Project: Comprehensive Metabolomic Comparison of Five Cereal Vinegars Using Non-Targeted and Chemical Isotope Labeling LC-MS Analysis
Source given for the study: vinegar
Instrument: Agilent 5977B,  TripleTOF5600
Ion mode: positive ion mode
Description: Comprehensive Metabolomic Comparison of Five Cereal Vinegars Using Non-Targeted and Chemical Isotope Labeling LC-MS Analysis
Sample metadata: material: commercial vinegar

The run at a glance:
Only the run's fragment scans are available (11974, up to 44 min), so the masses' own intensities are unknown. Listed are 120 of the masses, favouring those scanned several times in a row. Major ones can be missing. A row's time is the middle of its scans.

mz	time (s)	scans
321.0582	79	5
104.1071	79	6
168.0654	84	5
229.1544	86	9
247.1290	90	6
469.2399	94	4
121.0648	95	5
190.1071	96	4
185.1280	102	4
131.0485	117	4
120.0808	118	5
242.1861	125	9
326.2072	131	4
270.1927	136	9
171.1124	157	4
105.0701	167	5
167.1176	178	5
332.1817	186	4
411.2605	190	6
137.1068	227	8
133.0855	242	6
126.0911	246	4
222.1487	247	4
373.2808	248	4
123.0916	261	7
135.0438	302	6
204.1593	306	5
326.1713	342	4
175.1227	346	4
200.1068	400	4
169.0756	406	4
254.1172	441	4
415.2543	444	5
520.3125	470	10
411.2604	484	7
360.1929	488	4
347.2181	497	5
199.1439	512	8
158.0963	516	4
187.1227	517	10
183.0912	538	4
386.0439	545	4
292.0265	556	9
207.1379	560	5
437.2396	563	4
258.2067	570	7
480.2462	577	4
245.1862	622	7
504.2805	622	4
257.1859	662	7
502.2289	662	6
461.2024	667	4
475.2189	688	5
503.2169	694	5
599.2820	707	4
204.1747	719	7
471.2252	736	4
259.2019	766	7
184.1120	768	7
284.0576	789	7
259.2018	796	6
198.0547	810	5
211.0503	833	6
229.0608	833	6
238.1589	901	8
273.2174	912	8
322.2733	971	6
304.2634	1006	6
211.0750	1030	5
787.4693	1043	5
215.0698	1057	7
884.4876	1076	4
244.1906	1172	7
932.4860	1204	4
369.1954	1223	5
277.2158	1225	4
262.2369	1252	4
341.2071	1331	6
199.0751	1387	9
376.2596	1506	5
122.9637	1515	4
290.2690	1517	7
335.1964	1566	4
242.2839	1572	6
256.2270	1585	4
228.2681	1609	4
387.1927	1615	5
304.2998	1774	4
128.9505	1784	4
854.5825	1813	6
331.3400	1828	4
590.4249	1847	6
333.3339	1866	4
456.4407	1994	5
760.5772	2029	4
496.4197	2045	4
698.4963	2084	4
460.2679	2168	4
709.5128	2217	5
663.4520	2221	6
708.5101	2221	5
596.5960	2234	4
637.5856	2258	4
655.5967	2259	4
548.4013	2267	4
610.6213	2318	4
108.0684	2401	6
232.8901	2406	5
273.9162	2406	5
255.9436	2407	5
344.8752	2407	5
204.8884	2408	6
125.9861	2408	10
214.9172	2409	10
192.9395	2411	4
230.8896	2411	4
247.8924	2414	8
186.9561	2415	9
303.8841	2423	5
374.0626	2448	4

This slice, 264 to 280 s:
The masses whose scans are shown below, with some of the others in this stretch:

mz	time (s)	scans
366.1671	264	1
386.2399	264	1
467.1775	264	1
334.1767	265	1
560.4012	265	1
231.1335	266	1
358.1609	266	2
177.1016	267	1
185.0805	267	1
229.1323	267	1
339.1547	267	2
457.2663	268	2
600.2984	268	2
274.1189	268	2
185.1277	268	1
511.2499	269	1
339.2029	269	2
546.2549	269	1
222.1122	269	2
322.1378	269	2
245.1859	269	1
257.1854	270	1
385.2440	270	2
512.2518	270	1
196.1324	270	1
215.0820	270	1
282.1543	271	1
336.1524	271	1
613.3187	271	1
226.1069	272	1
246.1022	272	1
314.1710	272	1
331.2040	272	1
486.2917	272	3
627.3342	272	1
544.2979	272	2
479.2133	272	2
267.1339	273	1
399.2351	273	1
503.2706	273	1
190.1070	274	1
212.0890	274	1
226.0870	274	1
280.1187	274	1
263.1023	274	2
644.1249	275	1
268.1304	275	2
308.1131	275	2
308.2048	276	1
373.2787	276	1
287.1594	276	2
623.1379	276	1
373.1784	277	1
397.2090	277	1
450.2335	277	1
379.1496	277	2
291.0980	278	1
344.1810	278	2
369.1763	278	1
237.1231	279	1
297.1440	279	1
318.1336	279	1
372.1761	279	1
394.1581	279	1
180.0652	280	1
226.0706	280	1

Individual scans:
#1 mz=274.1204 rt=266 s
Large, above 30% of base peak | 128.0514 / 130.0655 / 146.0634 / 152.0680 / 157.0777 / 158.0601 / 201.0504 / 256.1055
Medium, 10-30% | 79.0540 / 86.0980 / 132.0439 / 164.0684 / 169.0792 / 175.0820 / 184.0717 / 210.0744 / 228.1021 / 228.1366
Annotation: Small ions: 130.0655 C9H8N+, 79.0540 C6H7+. Often a marker: 130.0655 (indole methylene); isomers are possible. No formula scored well. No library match.

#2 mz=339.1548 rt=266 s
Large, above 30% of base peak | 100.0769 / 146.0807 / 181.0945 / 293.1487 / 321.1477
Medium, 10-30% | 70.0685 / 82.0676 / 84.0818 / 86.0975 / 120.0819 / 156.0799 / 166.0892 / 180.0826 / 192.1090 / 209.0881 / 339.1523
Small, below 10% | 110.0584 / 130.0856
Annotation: Likely formula C16H22N2O6 ([M+H]+, ion C16H23N2O6+). (p = 0.93). Class: Carboxylic acids and derivatives.
Peak formulas, by exact mass: 339.1523 = precursor; 293.1487 = C15H21N2O4+ (loss of CH2O2); 156.0799 = C11H10N+; 146.0807 = C6H12NO3+; 130.0856 = C6H12NO2+; 120.0819 = C8H10N+; 100.0769 = C5H10NO+; 86.0975 = C5H12N+; 84.0818 = C5H10N+

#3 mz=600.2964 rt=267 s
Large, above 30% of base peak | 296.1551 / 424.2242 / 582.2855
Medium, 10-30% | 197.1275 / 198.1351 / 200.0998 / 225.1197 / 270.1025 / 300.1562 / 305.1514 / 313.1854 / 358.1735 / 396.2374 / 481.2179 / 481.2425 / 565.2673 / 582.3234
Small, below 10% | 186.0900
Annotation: Losses from the precursor: H2O to 582.2855. No formula scored well. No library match.

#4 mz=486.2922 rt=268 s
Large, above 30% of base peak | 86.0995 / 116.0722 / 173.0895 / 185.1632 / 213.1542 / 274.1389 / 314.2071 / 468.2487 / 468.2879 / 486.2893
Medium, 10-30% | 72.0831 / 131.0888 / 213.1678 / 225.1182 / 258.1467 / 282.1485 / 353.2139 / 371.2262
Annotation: Composition C22H40N5O7+; not identified further. This scan alone may not settle the call.

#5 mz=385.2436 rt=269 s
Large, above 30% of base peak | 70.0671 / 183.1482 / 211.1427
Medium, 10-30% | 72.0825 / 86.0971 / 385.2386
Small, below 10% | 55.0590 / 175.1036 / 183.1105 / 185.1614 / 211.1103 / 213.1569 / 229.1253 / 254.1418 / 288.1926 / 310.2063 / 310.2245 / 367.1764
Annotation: Best ion formula, uncertain: C18H33N4O5+. This spectrum alone may not be enough to confirm it.

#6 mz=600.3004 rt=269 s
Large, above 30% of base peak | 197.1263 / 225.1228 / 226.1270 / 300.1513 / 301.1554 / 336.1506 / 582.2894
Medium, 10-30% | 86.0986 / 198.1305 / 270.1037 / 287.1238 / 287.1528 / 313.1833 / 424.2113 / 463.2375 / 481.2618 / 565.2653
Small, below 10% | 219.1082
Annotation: Losses from the precursor: H2O to 582.2894, H2O + NH3 to 565.2653. No formula scored well. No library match.

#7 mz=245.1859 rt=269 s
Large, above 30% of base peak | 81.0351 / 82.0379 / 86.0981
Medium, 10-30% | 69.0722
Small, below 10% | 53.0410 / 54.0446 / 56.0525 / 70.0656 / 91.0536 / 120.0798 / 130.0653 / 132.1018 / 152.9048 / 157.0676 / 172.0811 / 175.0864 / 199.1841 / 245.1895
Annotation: Best ion formula, uncertain: C12H25N2O3+. This spectrum alone may not be enough to confirm it. Some main peaks are unassigned, so the spectrum may be mixed.

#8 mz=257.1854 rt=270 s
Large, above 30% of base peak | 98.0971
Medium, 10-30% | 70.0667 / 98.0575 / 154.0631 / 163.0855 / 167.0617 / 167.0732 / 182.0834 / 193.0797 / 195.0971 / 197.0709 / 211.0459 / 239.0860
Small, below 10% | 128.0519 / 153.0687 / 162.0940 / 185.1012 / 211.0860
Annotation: Best ion formula, uncertain: C13H25N2O3+. Some main peaks are unassigned, so the spectrum may be mixed.

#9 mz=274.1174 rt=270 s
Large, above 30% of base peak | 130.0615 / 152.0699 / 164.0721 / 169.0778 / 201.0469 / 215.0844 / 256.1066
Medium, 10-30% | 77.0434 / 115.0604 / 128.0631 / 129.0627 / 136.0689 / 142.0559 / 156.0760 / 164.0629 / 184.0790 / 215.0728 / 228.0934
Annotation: Losses from the precursor: H2O to 256.1066. No formula scored well. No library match.

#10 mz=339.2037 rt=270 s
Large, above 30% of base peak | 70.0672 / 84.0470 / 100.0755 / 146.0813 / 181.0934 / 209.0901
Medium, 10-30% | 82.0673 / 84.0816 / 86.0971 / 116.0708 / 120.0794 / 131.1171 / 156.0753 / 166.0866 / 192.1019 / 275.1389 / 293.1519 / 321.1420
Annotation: Small ions: 146.0813 C6H12NO3+, 116.0708 C5H10NO2+, 86.0971 C5H12N+, 84.0816 C5H10N+. Often a marker: 86.0971 (leucine or isoleucine immonium), 84.0816 (lysine or pipecolate immonium); isomers are possible. No formula scored well. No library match.

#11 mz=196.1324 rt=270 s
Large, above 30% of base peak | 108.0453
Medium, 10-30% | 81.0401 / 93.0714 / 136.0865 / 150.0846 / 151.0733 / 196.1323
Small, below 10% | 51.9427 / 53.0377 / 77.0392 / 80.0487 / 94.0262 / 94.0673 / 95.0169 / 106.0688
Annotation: Best ion formula, uncertain: C11H18NO2+. (p = 0.78).
Peak formulas, by exact mass: 196.1323 = precursor; 108.0453 = C6H6NO+ (loss of C5H12O); 80.0487 = C5H6N+; 53.0377 = C4H5+

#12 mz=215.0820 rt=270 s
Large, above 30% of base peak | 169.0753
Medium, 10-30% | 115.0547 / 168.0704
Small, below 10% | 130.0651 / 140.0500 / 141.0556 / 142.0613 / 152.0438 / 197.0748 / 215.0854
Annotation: Best ion formula, uncertain: C12H11N2O2+. This spectrum alone may not be enough to confirm it. (p = 0.72).
Peak formulas, by exact mass: 169.0753 = C11H9N2+ (loss of CH2O2); 115.0547 = C9H7+

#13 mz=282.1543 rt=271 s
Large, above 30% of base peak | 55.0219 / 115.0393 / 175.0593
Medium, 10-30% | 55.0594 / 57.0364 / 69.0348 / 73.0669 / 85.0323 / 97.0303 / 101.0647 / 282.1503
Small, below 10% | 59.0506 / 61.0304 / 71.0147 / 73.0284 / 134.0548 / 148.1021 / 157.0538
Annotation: Small ions: 73.0284 C3H5O2+. No formula scored well. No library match.

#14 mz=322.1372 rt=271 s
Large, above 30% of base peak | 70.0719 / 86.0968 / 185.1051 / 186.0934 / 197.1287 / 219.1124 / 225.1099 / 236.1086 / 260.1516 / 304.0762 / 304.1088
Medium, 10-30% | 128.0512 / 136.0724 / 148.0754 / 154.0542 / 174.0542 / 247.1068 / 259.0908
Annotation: Losses from the precursor: C2H5NO2 to 247.1068. Small ions: 86.0968 C5H12N+. Often a marker: 86.0968 (leucine or isoleucine immonium); isomers are possible. No formula scored well. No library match.

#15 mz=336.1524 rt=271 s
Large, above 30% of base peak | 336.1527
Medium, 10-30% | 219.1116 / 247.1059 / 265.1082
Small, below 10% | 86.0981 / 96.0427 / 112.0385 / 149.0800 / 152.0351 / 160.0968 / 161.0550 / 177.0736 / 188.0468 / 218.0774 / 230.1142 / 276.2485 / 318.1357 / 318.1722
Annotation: Composition C14H23N3NaO5+; not identified further. Another ion of the same compound would help confirm this. (p = 0.98).
Peak formulas, by exact mass: 336.1527 = precursor; 247.1059 = C11H16N2NaO3+ (loss of C3H7NO2); 218.0774 = C7H12N3O5+; 161.0550 = C5H9N2O4+; 160.0968 = C7H14NO3+; 152.0351 = C7H6NO3+; 112.0385 = C5H6NO2+; 96.0427 = C3H7NNaO+

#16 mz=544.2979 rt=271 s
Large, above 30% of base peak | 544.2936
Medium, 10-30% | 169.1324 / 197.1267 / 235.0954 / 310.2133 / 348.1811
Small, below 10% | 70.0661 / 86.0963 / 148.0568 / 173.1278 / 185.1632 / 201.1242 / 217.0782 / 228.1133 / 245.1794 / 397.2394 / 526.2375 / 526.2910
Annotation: Small ions: 86.0963 C5H12N+, 70.0661 C4H8N+. Often a marker: 86.0963 (leucine or isoleucine immonium), 70.0661 (proline immonium); isomers are possible. No formula scored well. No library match.

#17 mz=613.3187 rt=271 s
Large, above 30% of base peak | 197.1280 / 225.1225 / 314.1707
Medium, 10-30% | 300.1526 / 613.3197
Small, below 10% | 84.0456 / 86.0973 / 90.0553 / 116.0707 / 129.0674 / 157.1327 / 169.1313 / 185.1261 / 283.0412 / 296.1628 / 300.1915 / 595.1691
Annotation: Small ions: 116.0707 C5H10NO2+, 90.0553 C3H8NO2+, 86.0973 C5H12N+. No formula scored well. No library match.

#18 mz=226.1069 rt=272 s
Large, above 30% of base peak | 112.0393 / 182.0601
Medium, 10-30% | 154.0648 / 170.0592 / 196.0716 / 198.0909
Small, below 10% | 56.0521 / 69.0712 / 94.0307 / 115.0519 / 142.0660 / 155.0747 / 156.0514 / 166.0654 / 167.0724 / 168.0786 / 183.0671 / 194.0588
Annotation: Best ion formula, uncertain: C11H16NO4+. This spectrum alone may not be enough to confirm it. (p = 0.77).
Peak formulas, by exact mass: 154.0648 = C11H8N+; 142.0660 = C10H8N+; 112.0393 = C5H6NO2+

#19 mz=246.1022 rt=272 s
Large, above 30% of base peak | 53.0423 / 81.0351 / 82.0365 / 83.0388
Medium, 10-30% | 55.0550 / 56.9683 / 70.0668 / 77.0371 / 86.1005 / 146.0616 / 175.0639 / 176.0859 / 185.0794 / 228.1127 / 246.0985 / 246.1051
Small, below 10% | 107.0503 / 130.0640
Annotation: Small ions: 107.0503 C7H7O+, 55.0550 C4H7+. No formula scored well. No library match.

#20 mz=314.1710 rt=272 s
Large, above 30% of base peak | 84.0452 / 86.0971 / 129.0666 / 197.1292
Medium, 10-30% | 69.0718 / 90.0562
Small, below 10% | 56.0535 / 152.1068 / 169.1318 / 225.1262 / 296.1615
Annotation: Composition C14H24N3O5+; not identified further. (p = 1.00).
Peak formulas, by exact mass: 197.1292 = C10H17N2O2+; 129.0666 = C5H9N2O2+; 90.0562 = C3H8NO2+; 86.0971 = C5H12N+; 84.0452 = C4H6NO+

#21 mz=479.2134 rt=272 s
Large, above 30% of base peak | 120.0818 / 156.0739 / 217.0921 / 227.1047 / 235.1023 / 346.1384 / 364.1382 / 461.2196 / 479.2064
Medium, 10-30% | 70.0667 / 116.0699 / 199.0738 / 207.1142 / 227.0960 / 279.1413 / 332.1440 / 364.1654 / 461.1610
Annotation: Small ions: 120.0818 C8H10N+, 116.0699 C5H10NO2+. Often a marker: 120.0818 (phenylalanine immonium); isomers are possible. No formula scored well. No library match.

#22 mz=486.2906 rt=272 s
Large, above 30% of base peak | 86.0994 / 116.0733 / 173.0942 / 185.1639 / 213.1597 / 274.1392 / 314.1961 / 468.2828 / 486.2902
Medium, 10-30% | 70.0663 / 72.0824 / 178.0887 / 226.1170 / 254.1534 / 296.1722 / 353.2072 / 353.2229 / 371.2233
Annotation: Likely formula C22H39N5O7 ([M+H]+, ion C22H40N5O7+). (p = 0.95). Class: Polypeptides.
Peak formulas, by exact mass: 486.2902 = precursor; 468.2828 = C22H38N5O6+ (loss of H2O); 371.2233 = C21H29N3O3+•; 353.2229 = C20H27N5O+•; 353.2072 = C18H29N2O5+; 314.1961 = C16H28NO5+; 274.1392 = C11H20N3O5+; 254.1534 = C17H20NO+; 213.1597 = C11H21N2O2+; 173.0942 = C10H11N3+•; 70.0663 = C4H8N+

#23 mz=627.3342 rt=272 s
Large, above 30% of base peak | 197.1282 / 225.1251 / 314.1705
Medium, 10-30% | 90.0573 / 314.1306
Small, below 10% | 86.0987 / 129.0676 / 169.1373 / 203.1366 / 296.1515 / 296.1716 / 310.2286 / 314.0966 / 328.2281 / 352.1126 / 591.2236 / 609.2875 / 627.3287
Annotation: Best ion formula, uncertain: C28H47N6O10+. Another ion of the same compound would help confirm this. (p = 0.85).
Peak formulas, by exact mass: 627.3287 = precursor; 314.1705 = C14H24N3O5+; 225.1251 = C11H17N2O3+; 197.1282 = C10H17N2O2+

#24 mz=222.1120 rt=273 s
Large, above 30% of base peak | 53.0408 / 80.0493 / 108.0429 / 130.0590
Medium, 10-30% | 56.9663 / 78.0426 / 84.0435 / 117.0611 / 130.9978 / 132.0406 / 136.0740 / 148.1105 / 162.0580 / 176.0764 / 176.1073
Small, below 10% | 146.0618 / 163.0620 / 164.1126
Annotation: Losses from the precursor: CH2O2 to 176.1073. Small ions: 80.0493 C5H6N+. No formula scored well. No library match.

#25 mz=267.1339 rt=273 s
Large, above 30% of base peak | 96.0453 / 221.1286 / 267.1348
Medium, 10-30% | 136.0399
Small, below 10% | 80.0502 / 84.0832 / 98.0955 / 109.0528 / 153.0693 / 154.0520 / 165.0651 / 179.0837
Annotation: Composition C13H19N2O4+; not identified further. (p = 0.98). Class: Carboxylic acids and derivatives.
Peak formulas, by exact mass: 267.1348 = precursor; 221.1286 = C12H17N2O2+ (loss of CH2O2); 165.0651 = C8H9N2O2+; 136.0399 = C7H6NO2+; 96.0453 = C5H6NO+

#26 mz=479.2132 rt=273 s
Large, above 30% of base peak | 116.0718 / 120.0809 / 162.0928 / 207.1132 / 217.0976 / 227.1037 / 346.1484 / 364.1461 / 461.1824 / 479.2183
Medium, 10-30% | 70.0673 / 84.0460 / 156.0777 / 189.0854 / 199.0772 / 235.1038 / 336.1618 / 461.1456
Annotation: Small ions: 120.0809 C8H10N+, 116.0718 C5H10NO2+. Often a marker: 120.0809 (phenylalanine immonium); isomers are possible. No formula scored well. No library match.

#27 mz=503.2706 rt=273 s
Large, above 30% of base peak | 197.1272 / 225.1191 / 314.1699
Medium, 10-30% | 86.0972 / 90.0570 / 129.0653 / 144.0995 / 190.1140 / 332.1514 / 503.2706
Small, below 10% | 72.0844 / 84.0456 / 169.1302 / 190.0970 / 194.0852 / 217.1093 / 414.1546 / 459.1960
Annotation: Small ions: 86.0972 C5H12N+, 84.0456 C4H6NO+. Often a marker: 86.0972 (leucine or isoleucine immonium); isomers are possible. No formula scored well. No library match.

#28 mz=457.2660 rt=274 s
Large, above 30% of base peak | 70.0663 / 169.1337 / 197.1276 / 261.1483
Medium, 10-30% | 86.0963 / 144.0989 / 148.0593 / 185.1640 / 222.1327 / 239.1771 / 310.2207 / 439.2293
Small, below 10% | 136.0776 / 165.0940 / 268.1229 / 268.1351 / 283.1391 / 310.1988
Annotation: Small ions: 86.0963 C5H12N+, 70.0663 C4H8N+. Often a marker: 86.0963 (leucine or isoleucine immonium), 70.0663 (proline immonium); isomers are possible. No formula scored well. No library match.

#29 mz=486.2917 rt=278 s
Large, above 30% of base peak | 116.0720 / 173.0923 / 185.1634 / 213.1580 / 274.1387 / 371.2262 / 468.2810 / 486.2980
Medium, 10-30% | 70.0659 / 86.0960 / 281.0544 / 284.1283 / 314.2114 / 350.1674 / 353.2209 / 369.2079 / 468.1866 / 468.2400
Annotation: Losses from the precursor: H2O to 468.2810. Small ions: 86.0960 C5H12N+, 70.0659 C4H8N+. Often a marker: 86.0960 (leucine or isoleucine immonium); isomers are possible. No formula scored well. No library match.

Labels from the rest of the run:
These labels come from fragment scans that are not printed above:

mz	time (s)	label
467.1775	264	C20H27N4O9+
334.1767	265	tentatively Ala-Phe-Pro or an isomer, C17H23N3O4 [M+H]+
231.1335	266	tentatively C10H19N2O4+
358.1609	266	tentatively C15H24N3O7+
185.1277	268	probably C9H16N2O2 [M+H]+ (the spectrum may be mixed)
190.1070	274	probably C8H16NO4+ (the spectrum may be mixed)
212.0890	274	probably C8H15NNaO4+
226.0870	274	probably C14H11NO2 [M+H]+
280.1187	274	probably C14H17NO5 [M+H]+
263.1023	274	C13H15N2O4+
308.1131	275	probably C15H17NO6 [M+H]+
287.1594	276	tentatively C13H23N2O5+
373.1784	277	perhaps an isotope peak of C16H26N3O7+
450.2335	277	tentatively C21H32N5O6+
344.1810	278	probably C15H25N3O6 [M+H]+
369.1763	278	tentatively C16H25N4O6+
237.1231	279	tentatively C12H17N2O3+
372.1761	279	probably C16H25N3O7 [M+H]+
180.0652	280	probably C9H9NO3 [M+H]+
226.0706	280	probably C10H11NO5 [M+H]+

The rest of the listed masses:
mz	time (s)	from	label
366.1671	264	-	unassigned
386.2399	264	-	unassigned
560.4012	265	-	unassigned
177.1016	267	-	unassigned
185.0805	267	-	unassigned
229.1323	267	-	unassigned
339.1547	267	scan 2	probably C16H22N2O6 [M+H]+
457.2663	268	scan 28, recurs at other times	unassigned (perhaps background, or a peak's tail)
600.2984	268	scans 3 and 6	unassigned
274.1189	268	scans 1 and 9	unassigned
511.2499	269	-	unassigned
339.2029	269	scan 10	unassigned
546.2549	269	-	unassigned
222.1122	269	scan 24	unassigned
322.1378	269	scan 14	unassigned
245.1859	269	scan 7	tentatively C12H25N2O3+ (the spectrum may be mixed)
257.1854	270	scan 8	tentatively C13H25N2O3+ (the spectrum may be mixed)
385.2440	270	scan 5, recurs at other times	tentatively C18H33N4O5+ (perhaps background, or a peak's tail)
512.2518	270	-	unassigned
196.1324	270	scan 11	tentatively C11H18NO2+
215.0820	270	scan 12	tentatively C12H11N2O2+
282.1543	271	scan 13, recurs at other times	unassigned (perhaps background, or a peak's tail)
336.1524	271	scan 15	probably C14H23N3NaO5+
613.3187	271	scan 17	unassigned
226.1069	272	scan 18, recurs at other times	tentatively C11H16NO4+ (perhaps background, or a peak's tail)
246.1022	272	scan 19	unassigned
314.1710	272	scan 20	C14H24N3O5+
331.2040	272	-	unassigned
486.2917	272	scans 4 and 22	probably C22H39N5O7 [M+H]+
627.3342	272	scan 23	tentatively C28H47N6O10+
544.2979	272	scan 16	unassigned
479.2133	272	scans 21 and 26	unassigned
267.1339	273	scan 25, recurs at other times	C13H19N2O4+ (perhaps background, or a peak's tail)
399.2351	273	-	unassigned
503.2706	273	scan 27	unassigned
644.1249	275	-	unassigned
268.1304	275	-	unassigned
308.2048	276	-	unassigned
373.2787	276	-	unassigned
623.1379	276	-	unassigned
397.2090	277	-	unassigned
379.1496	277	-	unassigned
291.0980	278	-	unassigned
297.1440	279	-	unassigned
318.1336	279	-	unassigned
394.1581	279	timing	probably [M+Na]+ of the molecule that gives 372.1761 (C16H25N3O7)

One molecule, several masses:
- At 279 s, 2 masses probably come from one molecule, C16H25N3O7: 372.1761 [M+H]+ and 394.1581 [M+Na]+.